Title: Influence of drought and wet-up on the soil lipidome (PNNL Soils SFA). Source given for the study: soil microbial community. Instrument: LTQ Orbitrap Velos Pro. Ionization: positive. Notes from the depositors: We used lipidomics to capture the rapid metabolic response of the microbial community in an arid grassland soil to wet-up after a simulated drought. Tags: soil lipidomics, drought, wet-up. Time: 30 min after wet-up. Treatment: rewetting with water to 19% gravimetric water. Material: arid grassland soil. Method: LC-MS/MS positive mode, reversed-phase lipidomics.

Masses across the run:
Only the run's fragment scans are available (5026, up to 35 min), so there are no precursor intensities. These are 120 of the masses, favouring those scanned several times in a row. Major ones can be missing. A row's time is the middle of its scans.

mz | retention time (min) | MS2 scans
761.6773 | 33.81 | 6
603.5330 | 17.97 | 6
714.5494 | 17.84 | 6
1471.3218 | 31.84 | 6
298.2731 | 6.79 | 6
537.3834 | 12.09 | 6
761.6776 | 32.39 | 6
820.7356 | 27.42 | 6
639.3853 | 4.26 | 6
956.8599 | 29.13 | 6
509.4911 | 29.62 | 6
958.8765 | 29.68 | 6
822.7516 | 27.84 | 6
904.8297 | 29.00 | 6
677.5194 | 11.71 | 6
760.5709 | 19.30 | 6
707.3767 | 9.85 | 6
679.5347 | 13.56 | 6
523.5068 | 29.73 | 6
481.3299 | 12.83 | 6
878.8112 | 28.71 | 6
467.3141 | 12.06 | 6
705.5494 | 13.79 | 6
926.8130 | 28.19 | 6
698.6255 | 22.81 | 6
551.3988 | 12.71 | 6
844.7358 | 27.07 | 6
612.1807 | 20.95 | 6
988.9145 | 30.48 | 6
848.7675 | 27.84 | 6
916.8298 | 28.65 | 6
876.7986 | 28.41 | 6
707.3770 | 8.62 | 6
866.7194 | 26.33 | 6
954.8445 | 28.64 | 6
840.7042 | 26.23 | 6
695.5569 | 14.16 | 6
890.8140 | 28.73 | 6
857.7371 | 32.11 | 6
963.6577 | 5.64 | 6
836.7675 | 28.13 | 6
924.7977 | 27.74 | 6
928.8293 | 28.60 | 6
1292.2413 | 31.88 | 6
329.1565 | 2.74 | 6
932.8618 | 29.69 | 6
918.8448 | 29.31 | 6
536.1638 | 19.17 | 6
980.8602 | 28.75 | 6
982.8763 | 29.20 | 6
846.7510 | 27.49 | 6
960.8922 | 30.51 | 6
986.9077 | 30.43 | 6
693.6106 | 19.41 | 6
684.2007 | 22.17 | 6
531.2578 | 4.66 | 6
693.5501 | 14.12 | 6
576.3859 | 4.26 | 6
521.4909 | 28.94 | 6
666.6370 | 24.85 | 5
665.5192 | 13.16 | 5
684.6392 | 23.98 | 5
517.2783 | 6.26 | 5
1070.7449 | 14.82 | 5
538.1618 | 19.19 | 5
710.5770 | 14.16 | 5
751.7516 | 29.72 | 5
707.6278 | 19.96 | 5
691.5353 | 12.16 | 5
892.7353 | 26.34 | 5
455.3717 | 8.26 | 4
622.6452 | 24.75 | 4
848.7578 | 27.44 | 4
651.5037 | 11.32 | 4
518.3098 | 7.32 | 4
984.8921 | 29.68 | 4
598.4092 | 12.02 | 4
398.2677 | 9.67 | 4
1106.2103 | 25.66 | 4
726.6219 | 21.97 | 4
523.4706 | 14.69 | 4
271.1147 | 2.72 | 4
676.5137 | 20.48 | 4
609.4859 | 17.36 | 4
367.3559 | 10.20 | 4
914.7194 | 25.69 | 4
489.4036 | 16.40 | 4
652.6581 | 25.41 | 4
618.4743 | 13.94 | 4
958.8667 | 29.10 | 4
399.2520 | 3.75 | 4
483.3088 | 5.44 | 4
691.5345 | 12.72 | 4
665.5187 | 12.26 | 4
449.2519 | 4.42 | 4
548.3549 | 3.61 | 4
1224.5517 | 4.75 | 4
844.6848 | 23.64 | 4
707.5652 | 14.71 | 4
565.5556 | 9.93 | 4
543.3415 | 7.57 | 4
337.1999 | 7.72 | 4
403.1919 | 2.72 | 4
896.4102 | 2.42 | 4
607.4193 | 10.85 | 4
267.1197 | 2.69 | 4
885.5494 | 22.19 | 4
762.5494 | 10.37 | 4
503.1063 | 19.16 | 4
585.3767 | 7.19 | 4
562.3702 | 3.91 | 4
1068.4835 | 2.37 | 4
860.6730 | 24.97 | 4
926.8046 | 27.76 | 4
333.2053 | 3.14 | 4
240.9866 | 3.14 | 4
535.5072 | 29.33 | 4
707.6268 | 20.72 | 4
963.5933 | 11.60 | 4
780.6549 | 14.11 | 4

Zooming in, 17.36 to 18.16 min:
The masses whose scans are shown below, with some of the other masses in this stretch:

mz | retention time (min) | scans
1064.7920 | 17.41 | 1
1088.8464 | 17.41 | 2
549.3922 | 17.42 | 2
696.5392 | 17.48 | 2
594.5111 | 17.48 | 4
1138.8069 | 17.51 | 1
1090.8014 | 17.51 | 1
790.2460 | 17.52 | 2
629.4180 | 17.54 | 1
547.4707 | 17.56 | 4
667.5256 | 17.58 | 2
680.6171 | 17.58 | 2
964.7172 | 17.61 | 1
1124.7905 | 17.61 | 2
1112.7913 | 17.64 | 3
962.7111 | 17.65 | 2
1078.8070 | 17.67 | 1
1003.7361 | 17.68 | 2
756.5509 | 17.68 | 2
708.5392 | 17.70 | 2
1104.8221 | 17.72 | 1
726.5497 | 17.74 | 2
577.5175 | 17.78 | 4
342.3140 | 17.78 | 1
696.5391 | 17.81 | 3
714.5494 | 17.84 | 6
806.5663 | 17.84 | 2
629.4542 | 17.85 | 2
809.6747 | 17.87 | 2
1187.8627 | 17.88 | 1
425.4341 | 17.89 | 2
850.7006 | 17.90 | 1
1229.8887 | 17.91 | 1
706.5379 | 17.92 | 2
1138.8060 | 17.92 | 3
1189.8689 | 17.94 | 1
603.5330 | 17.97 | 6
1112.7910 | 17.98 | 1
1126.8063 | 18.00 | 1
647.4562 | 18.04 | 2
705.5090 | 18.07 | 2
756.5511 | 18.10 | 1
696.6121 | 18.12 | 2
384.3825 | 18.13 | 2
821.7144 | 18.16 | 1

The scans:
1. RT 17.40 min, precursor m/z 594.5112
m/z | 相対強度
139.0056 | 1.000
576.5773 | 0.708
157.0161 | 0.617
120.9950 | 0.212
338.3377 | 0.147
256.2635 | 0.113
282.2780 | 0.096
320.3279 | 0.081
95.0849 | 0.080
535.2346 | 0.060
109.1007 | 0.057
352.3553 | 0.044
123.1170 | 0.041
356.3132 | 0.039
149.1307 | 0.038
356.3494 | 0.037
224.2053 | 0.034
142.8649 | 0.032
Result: Likely inorganic or metal-containing ion. A better scan would help confirm this. Estimated probability 0.78.

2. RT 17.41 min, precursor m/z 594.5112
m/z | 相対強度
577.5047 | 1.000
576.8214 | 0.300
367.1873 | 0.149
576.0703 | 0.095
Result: Likely inorganic or metal-containing ion. Estimated probability 0.65.

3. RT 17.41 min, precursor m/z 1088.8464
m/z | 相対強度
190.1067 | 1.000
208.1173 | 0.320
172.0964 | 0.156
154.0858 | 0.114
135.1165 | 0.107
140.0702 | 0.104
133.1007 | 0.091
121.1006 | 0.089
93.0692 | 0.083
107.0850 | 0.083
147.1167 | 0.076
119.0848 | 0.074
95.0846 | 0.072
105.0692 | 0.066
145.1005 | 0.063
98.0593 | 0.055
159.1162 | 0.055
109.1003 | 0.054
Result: Low-mass fragments fit 172.0964 C8H14NO3+, 159.1162 C12H15+, 154.0858 C8H12NO2+, 147.1167 C11H15+, 145.1005 C11H13+, 140.0702 C7H10NO2+, 135.1165 C10H15+, 133.1007 C10H13+, 121.1006 C9H13+, 119.0848 C9H11+, 109.1003 C8H13+, 107.0850 C8H11+, 105.0692 C8H9+, 95.0846 C7H11+, 93.0692 C7H9+.

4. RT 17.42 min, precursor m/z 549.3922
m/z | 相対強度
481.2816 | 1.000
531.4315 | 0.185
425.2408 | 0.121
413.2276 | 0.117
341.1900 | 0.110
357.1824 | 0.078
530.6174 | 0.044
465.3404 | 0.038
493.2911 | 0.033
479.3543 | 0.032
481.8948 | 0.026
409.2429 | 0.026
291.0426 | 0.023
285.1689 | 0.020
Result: Ion formula probably C36H53O4+. A better scan would help confirm this. Much of the strong signal is not assigned to this ion.

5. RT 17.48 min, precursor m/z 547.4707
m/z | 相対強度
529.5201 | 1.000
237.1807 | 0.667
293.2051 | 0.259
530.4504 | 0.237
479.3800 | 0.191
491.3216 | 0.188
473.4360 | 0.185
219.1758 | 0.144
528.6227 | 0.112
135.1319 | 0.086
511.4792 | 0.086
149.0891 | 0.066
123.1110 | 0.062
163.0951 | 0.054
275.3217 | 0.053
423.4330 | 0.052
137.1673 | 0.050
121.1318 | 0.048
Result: Composition C35H63O4+; not identified further. A better scan would help confirm this. Much of the strong signal is not assigned to this ion.

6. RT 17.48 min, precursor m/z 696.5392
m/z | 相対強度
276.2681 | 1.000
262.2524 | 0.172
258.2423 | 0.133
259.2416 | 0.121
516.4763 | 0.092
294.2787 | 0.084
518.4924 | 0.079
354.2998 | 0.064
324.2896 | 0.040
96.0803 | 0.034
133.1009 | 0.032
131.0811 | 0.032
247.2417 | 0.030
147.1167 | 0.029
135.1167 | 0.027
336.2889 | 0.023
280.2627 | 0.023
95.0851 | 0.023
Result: A weak lead: HexCer 34:3;O2, C40H73NO8, [M+H]+. Estimated probability 0.59.
Fragment ions:
- 258.2423 C15H32NO2+
- 259.2416 C19H31+
- 262.2524 C18H32N+
- 276.2681 C19H34N+
- 294.2787 C19H36NO+
- 354.2998 C21H40NO3+
- 516.4763 C34H62NO2+
- 518.4924 C34H64NO2+

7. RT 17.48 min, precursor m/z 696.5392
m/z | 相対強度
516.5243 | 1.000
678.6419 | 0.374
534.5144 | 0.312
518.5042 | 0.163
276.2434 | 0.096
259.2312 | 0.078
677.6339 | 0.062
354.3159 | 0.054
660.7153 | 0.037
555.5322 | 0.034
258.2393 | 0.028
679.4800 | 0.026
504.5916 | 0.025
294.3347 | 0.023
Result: Likely inorganic or metal-containing ion. Estimated probability 0.80.

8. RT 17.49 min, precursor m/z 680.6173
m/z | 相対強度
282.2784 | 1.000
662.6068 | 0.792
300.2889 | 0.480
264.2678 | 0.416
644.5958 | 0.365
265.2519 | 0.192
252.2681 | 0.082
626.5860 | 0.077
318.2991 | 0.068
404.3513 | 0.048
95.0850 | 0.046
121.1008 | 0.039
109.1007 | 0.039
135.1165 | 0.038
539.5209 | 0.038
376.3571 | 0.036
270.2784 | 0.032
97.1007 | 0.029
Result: Likely the lipid Cer 42:2;O4 (C42H81NO5, [M+H]+). Estimated probability 0.78.
Fragment ions:
- 95.0850 C7H11+
- 252.2681 C17H34N+
- 264.2678 C18H34N+
- 265.2519 C18H33O+
- 282.2784 C18H36NO+
- 300.2889 C18H38NO2+
- 318.2991 C18H40NO3+
- 626.5860 C42H76NO2+ loss of 3 H2O
- 644.5958 C42H78NO3+ loss of 2 H2O
- 662.6068 C42H80NO4+ loss of H2O

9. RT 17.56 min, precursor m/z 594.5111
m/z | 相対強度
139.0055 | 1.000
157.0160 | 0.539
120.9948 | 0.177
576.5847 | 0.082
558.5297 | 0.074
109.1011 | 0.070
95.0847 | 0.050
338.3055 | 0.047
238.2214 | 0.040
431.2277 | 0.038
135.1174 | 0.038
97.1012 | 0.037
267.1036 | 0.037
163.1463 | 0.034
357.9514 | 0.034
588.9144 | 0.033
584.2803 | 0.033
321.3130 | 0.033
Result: Likely inorganic or metal-containing ion. A better scan would help confirm this. Estimated probability 0.78.

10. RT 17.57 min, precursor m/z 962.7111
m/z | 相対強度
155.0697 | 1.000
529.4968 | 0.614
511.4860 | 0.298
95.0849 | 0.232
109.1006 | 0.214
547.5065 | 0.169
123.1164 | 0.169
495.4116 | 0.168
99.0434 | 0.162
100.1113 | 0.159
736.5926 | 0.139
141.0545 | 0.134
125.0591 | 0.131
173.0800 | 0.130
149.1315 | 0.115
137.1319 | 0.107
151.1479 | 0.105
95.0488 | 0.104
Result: Low-mass fragments fit 155.0697 C8H11O3+, 151.1479 C11H19+, 149.1315 C11H17+, 141.0545 C7H9O3+, 137.1319 C10H17+, 123.1164 C9H15+, 109.1006 C8H13+, 100.1113 C6H14N+, 95.0849 C7H11+, 95.0488 C6H7O+.

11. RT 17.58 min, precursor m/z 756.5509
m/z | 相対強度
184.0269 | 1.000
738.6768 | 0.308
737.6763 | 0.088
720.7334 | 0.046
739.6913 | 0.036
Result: Ion formula probably C42H79NO8P+. Estimated probability 0.75.
Fragment ions:
- 184.0269 C8H9O3P+•

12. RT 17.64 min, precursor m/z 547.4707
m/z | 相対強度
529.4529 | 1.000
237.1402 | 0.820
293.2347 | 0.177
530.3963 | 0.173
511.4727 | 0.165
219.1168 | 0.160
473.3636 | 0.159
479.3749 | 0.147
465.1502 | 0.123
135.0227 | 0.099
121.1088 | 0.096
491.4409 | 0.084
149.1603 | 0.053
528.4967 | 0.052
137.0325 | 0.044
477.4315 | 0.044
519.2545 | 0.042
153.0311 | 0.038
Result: Composition C35H63O4+; not identified further. A better scan would help confirm this.

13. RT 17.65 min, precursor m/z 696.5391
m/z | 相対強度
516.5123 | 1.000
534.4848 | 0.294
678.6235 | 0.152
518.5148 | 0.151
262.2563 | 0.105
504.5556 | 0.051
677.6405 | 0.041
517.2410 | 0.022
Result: Likely inorganic or metal-containing ion. Estimated probability 0.80.

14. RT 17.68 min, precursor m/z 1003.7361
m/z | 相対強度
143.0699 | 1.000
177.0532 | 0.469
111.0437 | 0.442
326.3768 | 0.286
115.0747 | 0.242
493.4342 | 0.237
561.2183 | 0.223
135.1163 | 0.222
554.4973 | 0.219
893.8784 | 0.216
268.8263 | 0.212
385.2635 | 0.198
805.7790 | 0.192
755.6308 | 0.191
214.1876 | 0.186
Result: Low-mass fragments fit 143.0699 C7H11O3+, 135.1163 C10H15+, 111.0437 C6H7O2+.

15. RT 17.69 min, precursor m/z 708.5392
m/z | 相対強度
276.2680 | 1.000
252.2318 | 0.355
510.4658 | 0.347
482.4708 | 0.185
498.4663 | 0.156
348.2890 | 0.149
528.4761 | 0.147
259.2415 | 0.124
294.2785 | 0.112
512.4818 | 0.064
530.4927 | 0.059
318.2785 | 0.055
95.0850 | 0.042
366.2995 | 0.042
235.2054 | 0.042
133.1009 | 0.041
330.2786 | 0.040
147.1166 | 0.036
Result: A weak lead: HexCer 35:4;O2, C41H73NO8, [M+H]+. Estimated probability 0.64.
Fragment ions:
- 95.0850 C7H11+
- 133.1009 C10H13+
- 235.2054 C16H27O+
- 252.2318 C16H30NO+
- 259.2415 C19H31+
- 276.2680 C19H34N+
- 294.2785 C19H36NO+
- 318.2785 C21H36NO+
- 348.2890 C22H38NO2+
- 366.2995 C22H40NO3+
- 482.4708 C34H60N+
- 498.4663 C34H60NO+
- 510.4658 C35H60NO+
- 512.4818 C35H62NO+
- 528.4761 C35H62NO2+
- 530.4927 C35H64NO2+

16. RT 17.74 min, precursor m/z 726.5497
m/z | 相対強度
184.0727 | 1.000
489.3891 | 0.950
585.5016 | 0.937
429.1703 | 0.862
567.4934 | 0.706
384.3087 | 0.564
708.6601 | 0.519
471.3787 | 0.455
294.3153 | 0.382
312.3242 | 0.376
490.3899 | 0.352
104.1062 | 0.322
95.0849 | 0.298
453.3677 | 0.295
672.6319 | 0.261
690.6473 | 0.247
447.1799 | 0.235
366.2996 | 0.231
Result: Low-mass fragments fit 104.1062 C5H14NO+, 95.0849 C7H11+. Possible markers: 104.1062 (choline).

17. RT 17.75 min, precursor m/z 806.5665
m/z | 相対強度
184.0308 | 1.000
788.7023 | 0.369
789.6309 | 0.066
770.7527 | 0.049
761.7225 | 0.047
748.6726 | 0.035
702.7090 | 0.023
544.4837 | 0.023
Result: Ion formula probably C46H81NO8P+. A better scan would help confirm this. Estimated probability 0.70.

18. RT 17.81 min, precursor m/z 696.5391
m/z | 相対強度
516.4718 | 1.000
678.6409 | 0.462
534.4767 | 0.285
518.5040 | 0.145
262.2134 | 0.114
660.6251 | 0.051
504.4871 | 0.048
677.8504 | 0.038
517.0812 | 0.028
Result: Ion formula probably C40H74NO8+. Estimated probability 0.86. Class: Sphingolipids.
Fragment ions:
- 534.4767 C38H62O+•

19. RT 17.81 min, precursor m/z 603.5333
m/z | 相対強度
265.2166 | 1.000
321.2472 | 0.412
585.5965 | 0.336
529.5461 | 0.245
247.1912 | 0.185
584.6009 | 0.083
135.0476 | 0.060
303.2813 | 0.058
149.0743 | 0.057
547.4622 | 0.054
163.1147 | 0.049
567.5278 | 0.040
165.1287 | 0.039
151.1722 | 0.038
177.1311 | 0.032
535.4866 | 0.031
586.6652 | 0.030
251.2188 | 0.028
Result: Ion formula probably C39H71O4+.

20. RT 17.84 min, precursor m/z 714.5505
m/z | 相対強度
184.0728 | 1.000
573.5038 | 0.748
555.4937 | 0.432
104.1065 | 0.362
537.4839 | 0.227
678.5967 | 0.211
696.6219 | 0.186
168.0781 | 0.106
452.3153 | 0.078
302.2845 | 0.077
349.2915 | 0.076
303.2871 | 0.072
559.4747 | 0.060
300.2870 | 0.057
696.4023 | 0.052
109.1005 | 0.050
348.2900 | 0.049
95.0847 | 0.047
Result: Low-mass fragments fit 109.1005 C8H13+, 104.1065 C5H14NO+. Possible markers: 104.1065 (choline).

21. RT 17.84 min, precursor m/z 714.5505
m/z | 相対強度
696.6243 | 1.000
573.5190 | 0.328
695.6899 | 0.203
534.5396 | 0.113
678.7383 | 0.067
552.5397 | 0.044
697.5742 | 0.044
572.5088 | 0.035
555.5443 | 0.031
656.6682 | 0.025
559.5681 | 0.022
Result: Ion formula probably C40H76NO9+. A better scan would help confirm this. Much of the strong signal is not assigned to this ion.

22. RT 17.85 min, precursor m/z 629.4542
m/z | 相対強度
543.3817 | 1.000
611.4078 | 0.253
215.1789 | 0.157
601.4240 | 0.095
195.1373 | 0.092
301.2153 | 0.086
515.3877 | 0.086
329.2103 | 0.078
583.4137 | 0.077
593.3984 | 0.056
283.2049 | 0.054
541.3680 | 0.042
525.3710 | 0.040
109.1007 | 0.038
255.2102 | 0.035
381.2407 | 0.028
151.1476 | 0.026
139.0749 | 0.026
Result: Ion formula probably C42H61O4+. Estimated probability 0.55.
Fragment ions:
- 195.1373 C12H19O2+
- 215.1789 C16H23+
- 283.2049 C20H27O+
- 301.2153 C20H29O2+
- 329.2103 C21H29O3+
- 515.3877 C36H51O2+
- 525.3710 C37H49O2+
- 541.3680 C37H49O3+ loss of C5H12O
- 543.3817 C37H51O3+ loss of C5H10O
- 583.4137 C40H55O3+ loss of C2H6O
- 601.4240 C40H57O4+ loss of C2H4

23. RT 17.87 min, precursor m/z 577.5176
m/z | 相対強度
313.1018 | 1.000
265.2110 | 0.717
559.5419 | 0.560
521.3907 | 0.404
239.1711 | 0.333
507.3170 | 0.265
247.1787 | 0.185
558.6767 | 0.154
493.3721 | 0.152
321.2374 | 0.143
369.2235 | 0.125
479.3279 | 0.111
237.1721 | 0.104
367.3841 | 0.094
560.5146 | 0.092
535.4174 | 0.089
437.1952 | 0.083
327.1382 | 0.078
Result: Composition C37H69O4+; not identified further. A better scan would help confirm this.

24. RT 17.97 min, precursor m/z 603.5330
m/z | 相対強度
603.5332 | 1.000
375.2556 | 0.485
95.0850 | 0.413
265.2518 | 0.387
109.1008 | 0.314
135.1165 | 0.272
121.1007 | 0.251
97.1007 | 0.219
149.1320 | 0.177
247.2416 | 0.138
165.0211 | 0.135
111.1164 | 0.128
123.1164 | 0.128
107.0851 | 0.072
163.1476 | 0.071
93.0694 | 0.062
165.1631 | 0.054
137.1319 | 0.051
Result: Ion formula probably C39H71O4+. Estimated probability 0.52.
Fragment ions:
- 93.0694 C7H9+
- 95.0850 C7H11+
- 97.1007 C7H13+
- 107.0851 C8H11+
- 109.1008 C8H13+
- 111.1164 C8H15+
- 121.1007 C9H13+
- 123.1164 C9H15+
- 135.1165 C10H15+
- 137.1319 C10H17+
- 149.1320 C11H17+
- 163.1476 C12H19+
- 165.1631 C12H21+
- 247.2416 C18H31+
- 265.2518 C18H33O+
- 603.5332 C39H71O4+ precursor

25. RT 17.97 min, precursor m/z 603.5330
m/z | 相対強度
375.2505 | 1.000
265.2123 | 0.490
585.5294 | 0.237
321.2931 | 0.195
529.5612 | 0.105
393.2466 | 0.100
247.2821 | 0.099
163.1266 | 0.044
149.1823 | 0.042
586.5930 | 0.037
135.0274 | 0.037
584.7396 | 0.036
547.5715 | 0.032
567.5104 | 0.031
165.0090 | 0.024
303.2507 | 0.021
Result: Ion formula probably C39H71O4+. Much of the strong signal is not assigned to this ion.

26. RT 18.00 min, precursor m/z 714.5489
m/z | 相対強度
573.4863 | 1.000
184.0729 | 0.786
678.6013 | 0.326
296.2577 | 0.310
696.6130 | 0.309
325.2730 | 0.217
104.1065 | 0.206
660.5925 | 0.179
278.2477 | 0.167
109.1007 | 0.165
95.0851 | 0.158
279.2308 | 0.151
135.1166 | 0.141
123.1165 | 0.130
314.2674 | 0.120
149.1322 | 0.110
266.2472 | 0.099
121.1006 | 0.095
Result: Low-mass fragments fit 149.1322 C11H17+, 135.1166 C10H15+, 123.1165 C9H15+, 121.1006 C9H13+, 109.1007 C8H13+, 104.1065 C5H14NO+, 95.0851 C7H11+. Possible markers: 104.1065 (choline).

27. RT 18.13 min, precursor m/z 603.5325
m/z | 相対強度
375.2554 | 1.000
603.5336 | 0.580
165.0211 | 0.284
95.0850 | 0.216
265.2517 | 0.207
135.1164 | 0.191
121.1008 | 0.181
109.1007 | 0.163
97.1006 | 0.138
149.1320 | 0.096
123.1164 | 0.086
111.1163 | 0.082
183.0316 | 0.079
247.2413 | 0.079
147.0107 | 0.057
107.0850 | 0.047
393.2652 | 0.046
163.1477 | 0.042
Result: Ion formula probably C39H71O4+.

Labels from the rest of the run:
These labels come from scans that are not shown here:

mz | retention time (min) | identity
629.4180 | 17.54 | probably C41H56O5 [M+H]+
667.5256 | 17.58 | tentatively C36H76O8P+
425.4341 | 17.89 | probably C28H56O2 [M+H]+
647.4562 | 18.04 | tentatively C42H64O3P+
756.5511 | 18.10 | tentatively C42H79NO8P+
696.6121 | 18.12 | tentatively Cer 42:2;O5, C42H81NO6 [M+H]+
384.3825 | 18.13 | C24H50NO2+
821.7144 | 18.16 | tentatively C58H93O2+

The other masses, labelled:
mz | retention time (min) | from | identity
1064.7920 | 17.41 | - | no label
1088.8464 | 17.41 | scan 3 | no label
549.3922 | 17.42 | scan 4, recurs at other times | tentatively C36H53O4+ (the spectrum may be mixed) (perhaps background, or a peak's tail)
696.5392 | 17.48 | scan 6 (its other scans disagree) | tentatively HexCer 34:3;O2, C40H73NO8 [M+H]+
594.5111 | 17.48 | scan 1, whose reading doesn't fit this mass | no label
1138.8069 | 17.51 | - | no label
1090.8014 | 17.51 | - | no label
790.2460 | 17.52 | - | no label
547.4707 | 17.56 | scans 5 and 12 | probably C35H63O4+ (the spectrum may be mixed)
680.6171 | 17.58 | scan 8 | likely Cer 42:2;O4, C42H81NO5 [M+H]+
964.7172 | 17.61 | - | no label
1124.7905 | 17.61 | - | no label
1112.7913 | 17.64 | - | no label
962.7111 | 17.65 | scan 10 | no label
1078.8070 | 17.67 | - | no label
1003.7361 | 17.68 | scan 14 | no label
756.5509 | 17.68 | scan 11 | tentatively C42H79NO8P+
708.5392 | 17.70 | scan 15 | tentatively HexCer 35:4;O2, C41H73NO8 [M+H]+
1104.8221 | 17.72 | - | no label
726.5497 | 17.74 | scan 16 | no label
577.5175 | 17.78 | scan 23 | probably C37H69O4+
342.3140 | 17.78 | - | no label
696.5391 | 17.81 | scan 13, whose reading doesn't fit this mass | no label
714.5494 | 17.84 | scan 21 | tentatively C40H76NO9+ (the spectrum may be mixed)
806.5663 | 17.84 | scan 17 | tentatively C46H81NO8P+
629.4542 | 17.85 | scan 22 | tentatively C42H61O4+
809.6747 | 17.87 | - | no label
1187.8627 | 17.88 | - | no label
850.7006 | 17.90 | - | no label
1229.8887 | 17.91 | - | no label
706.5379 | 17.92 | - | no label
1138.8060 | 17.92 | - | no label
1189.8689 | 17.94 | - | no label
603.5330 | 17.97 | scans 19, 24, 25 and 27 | tentatively C39H71O4+
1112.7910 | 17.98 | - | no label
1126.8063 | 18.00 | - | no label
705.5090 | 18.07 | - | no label